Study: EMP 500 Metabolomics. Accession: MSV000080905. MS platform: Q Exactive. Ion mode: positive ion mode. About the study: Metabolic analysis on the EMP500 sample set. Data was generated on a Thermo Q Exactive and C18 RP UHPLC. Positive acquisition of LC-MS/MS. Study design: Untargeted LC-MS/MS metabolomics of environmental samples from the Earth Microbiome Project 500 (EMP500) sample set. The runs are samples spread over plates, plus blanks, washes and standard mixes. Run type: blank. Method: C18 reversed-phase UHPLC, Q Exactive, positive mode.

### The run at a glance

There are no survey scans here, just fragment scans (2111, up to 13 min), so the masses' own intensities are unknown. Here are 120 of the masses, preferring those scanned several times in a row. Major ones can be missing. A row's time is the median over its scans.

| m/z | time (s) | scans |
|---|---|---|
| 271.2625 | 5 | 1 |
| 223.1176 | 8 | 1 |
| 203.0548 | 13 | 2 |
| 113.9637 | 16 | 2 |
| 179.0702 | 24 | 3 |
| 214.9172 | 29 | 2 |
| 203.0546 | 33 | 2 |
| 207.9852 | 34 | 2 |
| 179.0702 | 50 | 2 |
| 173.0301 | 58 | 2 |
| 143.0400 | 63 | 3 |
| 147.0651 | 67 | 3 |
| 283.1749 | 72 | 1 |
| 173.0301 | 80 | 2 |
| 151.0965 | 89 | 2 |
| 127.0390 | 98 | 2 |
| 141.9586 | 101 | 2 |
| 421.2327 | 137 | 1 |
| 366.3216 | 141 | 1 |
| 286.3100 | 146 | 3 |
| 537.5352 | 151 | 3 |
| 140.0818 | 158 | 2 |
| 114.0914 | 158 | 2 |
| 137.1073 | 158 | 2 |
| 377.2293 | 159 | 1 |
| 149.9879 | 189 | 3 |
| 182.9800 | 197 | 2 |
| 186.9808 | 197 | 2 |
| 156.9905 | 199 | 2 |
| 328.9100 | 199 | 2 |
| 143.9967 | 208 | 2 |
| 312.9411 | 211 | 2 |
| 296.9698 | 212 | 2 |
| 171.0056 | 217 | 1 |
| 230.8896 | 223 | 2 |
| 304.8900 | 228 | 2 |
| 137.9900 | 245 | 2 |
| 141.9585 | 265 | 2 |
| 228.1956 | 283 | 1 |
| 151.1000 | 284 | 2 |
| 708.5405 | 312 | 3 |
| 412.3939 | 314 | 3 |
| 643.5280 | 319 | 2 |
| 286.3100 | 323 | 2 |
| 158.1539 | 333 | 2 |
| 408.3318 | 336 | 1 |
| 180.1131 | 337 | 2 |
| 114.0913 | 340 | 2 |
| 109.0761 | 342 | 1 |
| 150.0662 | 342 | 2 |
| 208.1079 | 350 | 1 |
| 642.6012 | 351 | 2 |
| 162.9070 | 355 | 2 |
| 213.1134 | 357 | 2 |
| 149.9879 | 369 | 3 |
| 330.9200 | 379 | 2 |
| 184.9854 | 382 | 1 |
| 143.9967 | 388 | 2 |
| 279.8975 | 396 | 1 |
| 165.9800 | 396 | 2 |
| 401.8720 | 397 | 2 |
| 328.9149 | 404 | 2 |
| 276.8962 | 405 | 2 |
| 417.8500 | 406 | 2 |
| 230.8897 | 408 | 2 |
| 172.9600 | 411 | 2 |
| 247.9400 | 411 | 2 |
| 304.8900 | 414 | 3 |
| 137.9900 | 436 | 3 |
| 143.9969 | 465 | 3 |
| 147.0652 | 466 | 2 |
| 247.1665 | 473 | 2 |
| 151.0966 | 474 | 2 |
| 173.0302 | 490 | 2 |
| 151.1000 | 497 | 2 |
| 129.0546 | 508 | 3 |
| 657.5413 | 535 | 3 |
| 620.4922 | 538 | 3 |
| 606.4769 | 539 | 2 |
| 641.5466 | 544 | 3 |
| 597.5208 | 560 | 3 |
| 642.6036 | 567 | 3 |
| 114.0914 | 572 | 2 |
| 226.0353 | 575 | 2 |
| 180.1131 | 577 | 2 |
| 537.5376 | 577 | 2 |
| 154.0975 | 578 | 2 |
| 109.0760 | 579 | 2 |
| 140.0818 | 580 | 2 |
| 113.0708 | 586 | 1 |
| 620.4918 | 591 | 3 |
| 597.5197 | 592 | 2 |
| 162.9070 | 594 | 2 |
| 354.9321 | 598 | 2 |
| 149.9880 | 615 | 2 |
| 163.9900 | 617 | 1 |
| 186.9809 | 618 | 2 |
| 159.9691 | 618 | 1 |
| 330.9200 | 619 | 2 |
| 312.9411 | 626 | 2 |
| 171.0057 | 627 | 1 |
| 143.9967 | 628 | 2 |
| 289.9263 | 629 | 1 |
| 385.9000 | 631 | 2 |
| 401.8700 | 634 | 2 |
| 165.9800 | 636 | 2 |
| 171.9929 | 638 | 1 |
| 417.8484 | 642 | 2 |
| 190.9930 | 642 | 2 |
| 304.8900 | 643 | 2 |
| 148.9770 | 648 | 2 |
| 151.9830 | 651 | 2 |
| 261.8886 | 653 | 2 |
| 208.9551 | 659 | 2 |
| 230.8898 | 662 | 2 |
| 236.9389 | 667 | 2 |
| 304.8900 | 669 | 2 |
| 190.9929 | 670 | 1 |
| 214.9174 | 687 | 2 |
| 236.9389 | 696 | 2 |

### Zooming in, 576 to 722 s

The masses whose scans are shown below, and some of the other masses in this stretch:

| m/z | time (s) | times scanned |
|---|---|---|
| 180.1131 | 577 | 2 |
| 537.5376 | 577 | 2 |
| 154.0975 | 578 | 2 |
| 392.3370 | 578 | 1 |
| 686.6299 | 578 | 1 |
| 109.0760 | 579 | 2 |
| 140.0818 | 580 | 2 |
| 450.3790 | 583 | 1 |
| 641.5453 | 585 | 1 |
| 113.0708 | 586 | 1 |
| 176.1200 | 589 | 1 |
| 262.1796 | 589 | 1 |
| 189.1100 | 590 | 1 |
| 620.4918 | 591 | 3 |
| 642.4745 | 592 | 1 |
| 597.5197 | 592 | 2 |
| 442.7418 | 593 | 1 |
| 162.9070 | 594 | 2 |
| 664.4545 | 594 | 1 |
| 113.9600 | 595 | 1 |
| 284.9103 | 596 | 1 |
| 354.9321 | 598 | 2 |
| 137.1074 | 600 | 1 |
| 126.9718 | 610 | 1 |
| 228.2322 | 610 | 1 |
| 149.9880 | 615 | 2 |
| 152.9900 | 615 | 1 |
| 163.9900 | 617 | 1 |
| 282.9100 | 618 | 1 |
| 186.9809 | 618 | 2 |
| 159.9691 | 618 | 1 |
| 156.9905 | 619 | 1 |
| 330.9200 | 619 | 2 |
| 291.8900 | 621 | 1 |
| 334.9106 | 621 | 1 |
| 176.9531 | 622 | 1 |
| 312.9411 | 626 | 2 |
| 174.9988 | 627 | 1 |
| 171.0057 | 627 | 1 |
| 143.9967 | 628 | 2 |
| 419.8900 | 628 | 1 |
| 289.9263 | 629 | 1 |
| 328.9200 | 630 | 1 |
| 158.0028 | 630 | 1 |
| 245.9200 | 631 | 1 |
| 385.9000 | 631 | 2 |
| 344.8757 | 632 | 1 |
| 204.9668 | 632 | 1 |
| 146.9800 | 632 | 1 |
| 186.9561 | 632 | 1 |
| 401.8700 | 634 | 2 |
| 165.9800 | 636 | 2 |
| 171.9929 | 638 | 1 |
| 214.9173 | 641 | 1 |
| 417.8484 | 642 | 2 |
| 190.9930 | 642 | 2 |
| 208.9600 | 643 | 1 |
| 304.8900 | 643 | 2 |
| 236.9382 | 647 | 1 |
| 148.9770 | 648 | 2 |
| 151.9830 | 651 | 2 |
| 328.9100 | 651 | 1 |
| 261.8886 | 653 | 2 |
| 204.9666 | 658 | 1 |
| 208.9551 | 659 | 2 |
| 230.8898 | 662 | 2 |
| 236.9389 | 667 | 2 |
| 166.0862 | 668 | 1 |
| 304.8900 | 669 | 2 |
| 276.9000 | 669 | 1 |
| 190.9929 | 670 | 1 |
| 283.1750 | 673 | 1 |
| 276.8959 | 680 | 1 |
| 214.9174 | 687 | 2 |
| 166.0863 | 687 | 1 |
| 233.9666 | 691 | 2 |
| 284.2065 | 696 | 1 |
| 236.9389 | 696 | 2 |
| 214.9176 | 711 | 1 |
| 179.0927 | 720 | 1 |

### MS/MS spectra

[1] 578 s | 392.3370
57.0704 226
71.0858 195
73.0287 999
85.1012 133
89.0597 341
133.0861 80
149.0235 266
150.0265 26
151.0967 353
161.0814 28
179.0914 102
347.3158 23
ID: Likely formula C21H42O5 ([M+NH4]+, ion C21H46NO5+).
Structure candidates for C21H42O5 [M+NH4]+, most likely first: CCCCCCCCCCCCCCOCCOCCOCCOC=O (in silico) (0.19) | something else (0.81)

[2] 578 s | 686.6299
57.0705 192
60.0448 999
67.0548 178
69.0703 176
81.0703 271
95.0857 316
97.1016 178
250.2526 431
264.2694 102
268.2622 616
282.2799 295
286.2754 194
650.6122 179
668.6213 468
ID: Mass differences fit H2O to 668.6213. Likely formula C41H83NO6 ([M+H]+, ion C41H84NO6+).

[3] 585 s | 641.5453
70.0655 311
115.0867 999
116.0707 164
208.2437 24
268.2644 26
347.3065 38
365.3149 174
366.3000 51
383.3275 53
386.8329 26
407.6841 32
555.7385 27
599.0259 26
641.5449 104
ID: Likely formula C37H72N2O6 ([M+H]+, ion C37H73N2O6+).
Structure candidates for C37H72N2O6 [M+H]+, most likely first: CC(C)CCCCCCCCCCCC(CC(=O)NC(CCCN)C(=O)O)OC(=O)CC(O)CCCCCCCCCC(C)C (in silico) (0.12) | CC(C)CCCCCCCCCCCC(O)CC(=O)NC(CCCN)C(=O)OC(CCCCCCCCCC(C)C)CC(=O)O (in silico) (0.04) | something else (0.84)

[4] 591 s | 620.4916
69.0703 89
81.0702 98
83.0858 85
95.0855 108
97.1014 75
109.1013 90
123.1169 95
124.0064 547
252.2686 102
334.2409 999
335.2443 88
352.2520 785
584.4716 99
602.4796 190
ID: [M+H]+ of C34H69NO6S; a weak lead is Sulfobacin A, CC(C)CCCCCCCCCCCC(O)CC(=O)NC(CS(=O)(=O)O)C(O)CCCCCCCCCCCC(C)C or something close to it.
Structure candidates for C34H69NO6S [M+H]+, most likely first: Sulfobacin A, CC(C)CCCCCCCCCCCC(O)CC(=O)NC(CS(=O)(=O)O)C(O)CCCCCCCCCCCC(C)C (0.37) | CCCCCCCCCCCCCCCC(O)C(=O)NC(CS(=O)(=O)O)C(O)CCCCCCCCCCCCCC (0.09) | something else (0.54)

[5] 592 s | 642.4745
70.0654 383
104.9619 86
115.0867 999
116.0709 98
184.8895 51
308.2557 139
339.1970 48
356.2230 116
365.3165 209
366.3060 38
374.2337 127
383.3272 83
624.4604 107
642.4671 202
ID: Appears at about the same time as scan 4, and together they fit one molecule, C34H69NO6S, as [M+H]+ there and [M+Na]+ here. That would make the ion C34H69NNaO6S+.

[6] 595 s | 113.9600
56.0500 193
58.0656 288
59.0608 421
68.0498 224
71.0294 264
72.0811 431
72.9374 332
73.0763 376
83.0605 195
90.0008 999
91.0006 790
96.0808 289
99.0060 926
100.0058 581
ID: Unknown.

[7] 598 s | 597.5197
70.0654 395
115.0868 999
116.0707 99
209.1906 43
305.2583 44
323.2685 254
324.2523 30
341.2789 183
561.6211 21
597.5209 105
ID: Likely formula C35H68N2O5 ([M+H]+, ion C35H69N2O5+).
Structure candidates for C35H68N2O5 [M+H]+, most likely first: CCCCCCCCCCCCCCCC(=O)OC(CCCCCCCCCCC)CC(=O)NC(CCCN)C(=O)O (in silico) (0.17) | CCCCCCCCCCCCCCCC(=O)OC(CCCCCC)CCCCCCC(=O)NC(CCCN)C(=O)O (0.13) | something else (0.70)

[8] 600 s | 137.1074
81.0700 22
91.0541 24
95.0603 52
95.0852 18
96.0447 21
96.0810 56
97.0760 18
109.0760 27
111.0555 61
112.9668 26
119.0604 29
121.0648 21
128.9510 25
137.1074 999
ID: Mass differences fit C2H4 to 109.0760, C3H6 to 95.0603. Ion formula C8H13N2+; adduct and structure open.

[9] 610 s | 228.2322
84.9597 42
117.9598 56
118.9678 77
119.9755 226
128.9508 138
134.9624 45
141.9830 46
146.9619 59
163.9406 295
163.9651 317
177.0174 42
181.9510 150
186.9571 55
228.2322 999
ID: Likely inorganic or metal-containing ion.

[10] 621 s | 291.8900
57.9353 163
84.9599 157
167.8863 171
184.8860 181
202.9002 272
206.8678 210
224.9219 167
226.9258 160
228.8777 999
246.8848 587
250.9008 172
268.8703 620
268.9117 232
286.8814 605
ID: Likely inorganic or metal-containing ion.

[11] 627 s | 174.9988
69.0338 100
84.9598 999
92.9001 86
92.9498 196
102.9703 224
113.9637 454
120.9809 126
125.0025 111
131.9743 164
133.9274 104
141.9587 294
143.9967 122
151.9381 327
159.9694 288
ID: Likely inorganic or metal-containing ion.

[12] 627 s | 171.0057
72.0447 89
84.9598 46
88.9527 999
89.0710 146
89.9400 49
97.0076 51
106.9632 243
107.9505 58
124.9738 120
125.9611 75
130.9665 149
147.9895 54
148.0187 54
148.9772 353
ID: Likely inorganic or metal-containing ion.

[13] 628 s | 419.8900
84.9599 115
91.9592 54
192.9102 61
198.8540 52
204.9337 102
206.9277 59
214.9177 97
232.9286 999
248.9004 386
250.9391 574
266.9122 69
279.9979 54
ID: Likely inorganic or metal-containing ion.

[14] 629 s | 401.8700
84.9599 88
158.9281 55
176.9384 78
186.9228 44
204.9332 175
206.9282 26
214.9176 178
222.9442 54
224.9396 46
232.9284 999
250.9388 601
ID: Likely inorganic or metal-containing ion.

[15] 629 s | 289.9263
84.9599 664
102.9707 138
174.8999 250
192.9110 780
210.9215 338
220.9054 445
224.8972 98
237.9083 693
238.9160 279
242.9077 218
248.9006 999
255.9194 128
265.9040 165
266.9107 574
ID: Likely inorganic or metal-containing ion.

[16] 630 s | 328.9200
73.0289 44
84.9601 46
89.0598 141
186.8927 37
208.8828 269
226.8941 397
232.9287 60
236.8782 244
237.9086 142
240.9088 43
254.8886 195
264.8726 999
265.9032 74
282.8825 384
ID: Likely inorganic or metal-containing ion.

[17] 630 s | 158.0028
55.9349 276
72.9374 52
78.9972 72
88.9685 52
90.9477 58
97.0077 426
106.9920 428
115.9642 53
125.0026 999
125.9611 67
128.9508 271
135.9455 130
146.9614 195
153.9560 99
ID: Likely inorganic or metal-containing ion. A better scan would help confirm this.

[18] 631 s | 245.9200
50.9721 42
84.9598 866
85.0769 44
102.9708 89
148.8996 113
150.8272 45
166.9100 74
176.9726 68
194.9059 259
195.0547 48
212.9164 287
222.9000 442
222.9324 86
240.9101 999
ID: Likely inorganic or metal-containing ion.

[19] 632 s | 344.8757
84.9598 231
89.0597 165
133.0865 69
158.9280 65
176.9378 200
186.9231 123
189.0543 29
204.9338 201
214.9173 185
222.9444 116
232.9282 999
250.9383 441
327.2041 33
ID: Likely inorganic or metal-containing ion.

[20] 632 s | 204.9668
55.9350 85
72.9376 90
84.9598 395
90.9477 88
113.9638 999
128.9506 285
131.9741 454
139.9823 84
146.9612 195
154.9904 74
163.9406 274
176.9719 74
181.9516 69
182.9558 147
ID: Likely inorganic or metal-containing ion.

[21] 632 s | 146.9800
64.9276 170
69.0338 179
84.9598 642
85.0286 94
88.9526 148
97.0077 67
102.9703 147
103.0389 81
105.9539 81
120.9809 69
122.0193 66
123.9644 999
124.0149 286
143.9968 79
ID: Likely inorganic or metal-containing ion.

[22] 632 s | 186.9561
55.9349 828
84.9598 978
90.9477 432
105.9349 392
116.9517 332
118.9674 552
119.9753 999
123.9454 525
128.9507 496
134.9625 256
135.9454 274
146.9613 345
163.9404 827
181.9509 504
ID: Likely inorganic or metal-containing ion.

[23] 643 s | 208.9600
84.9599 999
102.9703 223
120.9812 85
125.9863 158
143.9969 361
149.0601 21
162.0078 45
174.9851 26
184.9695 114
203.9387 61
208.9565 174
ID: Likely inorganic or metal-containing ion.

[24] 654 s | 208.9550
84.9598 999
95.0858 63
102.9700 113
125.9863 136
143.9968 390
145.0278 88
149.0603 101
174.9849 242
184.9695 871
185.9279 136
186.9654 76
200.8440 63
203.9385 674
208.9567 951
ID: Likely inorganic or metal-containing ion.

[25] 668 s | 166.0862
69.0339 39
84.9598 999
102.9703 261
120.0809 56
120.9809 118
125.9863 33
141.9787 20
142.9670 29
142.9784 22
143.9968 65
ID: Ion formula C9H12NO2+; adduct and structure open. Some main peaks are unassigned, so the spectrum may be mixed.

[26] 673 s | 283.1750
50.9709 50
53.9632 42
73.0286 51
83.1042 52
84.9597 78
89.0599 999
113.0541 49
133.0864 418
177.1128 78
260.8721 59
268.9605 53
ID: [M+H]+ of C12H26O7; probably Hexaethylene glycol, OCCOCCOCCOCCOCCOCCO or a near isomer.
Structure candidates for C12H26O7 [M+H]+, most likely first: Hexaethylene glycol, OCCOCCOCCOCCOCCOCCO (0.40) | something else (0.60)

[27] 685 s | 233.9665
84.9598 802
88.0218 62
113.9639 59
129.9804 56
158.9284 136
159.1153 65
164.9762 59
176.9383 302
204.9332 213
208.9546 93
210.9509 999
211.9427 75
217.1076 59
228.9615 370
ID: Likely inorganic or metal-containing ion.

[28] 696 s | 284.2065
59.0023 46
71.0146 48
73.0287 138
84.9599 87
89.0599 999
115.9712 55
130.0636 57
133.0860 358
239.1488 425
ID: Mass differences fit C2H7N to 239.1488. Likely formula C12H26O6 ([M+NH4]+, ion C12H30NO6+).
Structure candidates for C12H26O6 [M+NH4]+, most likely first: 3,6,9,12,15-Pentaoxaheptadecan-1-ol, CCOCCOCCOCCOCCOCCO (0.33) | something else (0.67)

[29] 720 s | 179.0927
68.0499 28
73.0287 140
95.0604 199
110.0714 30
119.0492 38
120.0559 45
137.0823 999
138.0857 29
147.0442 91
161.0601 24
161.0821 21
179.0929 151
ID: Mass differences fit C2H2O to 137.0823. Ion formula C8H11N4O+; adduct and structure open. A better scan would help confirm this.

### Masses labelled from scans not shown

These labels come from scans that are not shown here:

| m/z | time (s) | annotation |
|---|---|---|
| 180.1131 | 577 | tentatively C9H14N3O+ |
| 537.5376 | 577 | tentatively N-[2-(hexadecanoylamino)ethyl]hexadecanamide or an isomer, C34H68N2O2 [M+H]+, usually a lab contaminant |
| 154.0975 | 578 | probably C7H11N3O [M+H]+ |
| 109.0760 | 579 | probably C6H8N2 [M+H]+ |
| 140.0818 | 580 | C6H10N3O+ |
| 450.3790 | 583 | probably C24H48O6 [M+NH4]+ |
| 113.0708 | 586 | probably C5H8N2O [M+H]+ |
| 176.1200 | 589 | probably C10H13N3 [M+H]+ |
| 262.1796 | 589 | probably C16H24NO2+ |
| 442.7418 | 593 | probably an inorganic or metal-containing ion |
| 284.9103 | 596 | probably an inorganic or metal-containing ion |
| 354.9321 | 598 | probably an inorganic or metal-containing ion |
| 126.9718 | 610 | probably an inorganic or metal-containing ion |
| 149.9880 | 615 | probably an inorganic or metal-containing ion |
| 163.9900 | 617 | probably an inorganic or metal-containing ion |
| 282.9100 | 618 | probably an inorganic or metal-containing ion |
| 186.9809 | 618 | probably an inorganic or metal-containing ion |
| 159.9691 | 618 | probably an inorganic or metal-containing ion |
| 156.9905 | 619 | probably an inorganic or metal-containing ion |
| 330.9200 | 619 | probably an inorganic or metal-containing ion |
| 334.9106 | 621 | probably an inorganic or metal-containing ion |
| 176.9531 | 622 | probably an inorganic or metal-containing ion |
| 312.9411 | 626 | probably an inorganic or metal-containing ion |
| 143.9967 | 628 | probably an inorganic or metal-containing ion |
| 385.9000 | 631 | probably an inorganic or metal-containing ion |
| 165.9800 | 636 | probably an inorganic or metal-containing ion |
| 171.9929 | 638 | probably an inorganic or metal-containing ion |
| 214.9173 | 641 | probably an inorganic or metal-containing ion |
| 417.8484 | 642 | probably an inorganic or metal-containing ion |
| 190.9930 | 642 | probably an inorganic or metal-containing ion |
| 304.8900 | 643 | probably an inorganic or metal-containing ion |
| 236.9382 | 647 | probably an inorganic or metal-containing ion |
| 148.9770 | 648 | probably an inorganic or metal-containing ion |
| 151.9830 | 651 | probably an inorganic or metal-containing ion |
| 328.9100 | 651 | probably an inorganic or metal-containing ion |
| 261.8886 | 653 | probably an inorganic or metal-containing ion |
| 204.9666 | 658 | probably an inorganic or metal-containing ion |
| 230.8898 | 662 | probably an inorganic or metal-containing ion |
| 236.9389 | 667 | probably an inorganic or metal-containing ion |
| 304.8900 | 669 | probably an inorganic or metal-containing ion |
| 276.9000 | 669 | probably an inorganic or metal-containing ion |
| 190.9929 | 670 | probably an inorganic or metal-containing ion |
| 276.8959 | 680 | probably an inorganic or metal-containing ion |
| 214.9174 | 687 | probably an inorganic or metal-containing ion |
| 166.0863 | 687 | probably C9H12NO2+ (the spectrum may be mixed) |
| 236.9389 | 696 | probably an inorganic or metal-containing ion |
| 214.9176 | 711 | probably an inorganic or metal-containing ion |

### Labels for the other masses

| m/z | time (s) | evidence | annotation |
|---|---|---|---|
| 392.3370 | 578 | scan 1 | probably C21H42O5 [M+NH4]+ |
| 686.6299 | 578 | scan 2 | probably C41H83NO6 [M+H]+ |
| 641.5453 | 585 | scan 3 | probably C37H72N2O6 [M+H]+ |
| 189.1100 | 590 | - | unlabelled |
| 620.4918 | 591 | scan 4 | tentatively Sulfobacin A or an isomer, C34H69NO6S [M+H]+ |
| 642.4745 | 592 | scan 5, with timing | probably [M+Na]+ of the molecule that gives 620.4918 (tentatively Sulfobacin A or an isomer) |
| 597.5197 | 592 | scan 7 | probably C35H68N2O5 [M+H]+ |
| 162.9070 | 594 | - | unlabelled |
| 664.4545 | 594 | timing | probably [M+2Na-H]+ of the molecule that gives 620.4918 (tentatively Sulfobacin A or an isomer) |
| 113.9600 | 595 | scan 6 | unlabelled |
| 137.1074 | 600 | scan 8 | probably C8H13N2+ |
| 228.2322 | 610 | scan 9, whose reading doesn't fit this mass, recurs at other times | unlabelled (perhaps background, or a peak's tail) |
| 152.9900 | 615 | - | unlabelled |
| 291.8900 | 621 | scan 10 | probably an inorganic or metal-containing ion |
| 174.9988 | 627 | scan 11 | probably an inorganic or metal-containing ion |
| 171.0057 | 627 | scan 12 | probably an inorganic or metal-containing ion |
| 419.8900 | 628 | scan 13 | probably an inorganic or metal-containing ion |
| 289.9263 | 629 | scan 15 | probably an inorganic or metal-containing ion |
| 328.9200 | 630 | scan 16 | probably an inorganic or metal-containing ion |
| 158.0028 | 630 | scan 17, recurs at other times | probably an inorganic or metal-containing ion (perhaps background, or a peak's tail) |
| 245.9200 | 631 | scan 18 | probably an inorganic or metal-containing ion |
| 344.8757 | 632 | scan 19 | probably an inorganic or metal-containing ion |
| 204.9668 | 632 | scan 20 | probably an inorganic or metal-containing ion |
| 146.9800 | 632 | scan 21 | probably an inorganic or metal-containing ion |
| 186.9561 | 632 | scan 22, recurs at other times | probably an inorganic or metal-containing ion (perhaps background, or a peak's tail) |
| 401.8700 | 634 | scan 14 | probably an inorganic or metal-containing ion |
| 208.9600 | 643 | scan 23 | probably an inorganic or metal-containing ion |
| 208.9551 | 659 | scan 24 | probably an inorganic or metal-containing ion |
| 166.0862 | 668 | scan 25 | probably C9H12NO2+ (the spectrum may be mixed) |
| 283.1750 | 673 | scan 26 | likely Hexaethylene glycol or an isomer, C12H26O7 [M+H]+, usually a lab contaminant |
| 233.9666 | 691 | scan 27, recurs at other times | probably an inorganic or metal-containing ion (perhaps background, or a peak's tail) |
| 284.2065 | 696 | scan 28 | probably C12H26O6 [M+NH4]+ |
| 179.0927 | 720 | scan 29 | probably C8H11N4O+ |

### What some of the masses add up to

- At 591 s, 3 masses probably come from one molecule, tentatively Sulfobacin A or an isomer (C34H69NO6S): 620.4918 [M+H]+, 642.4745 [M+Na]+ and 664.4545 [M+2Na-H]+.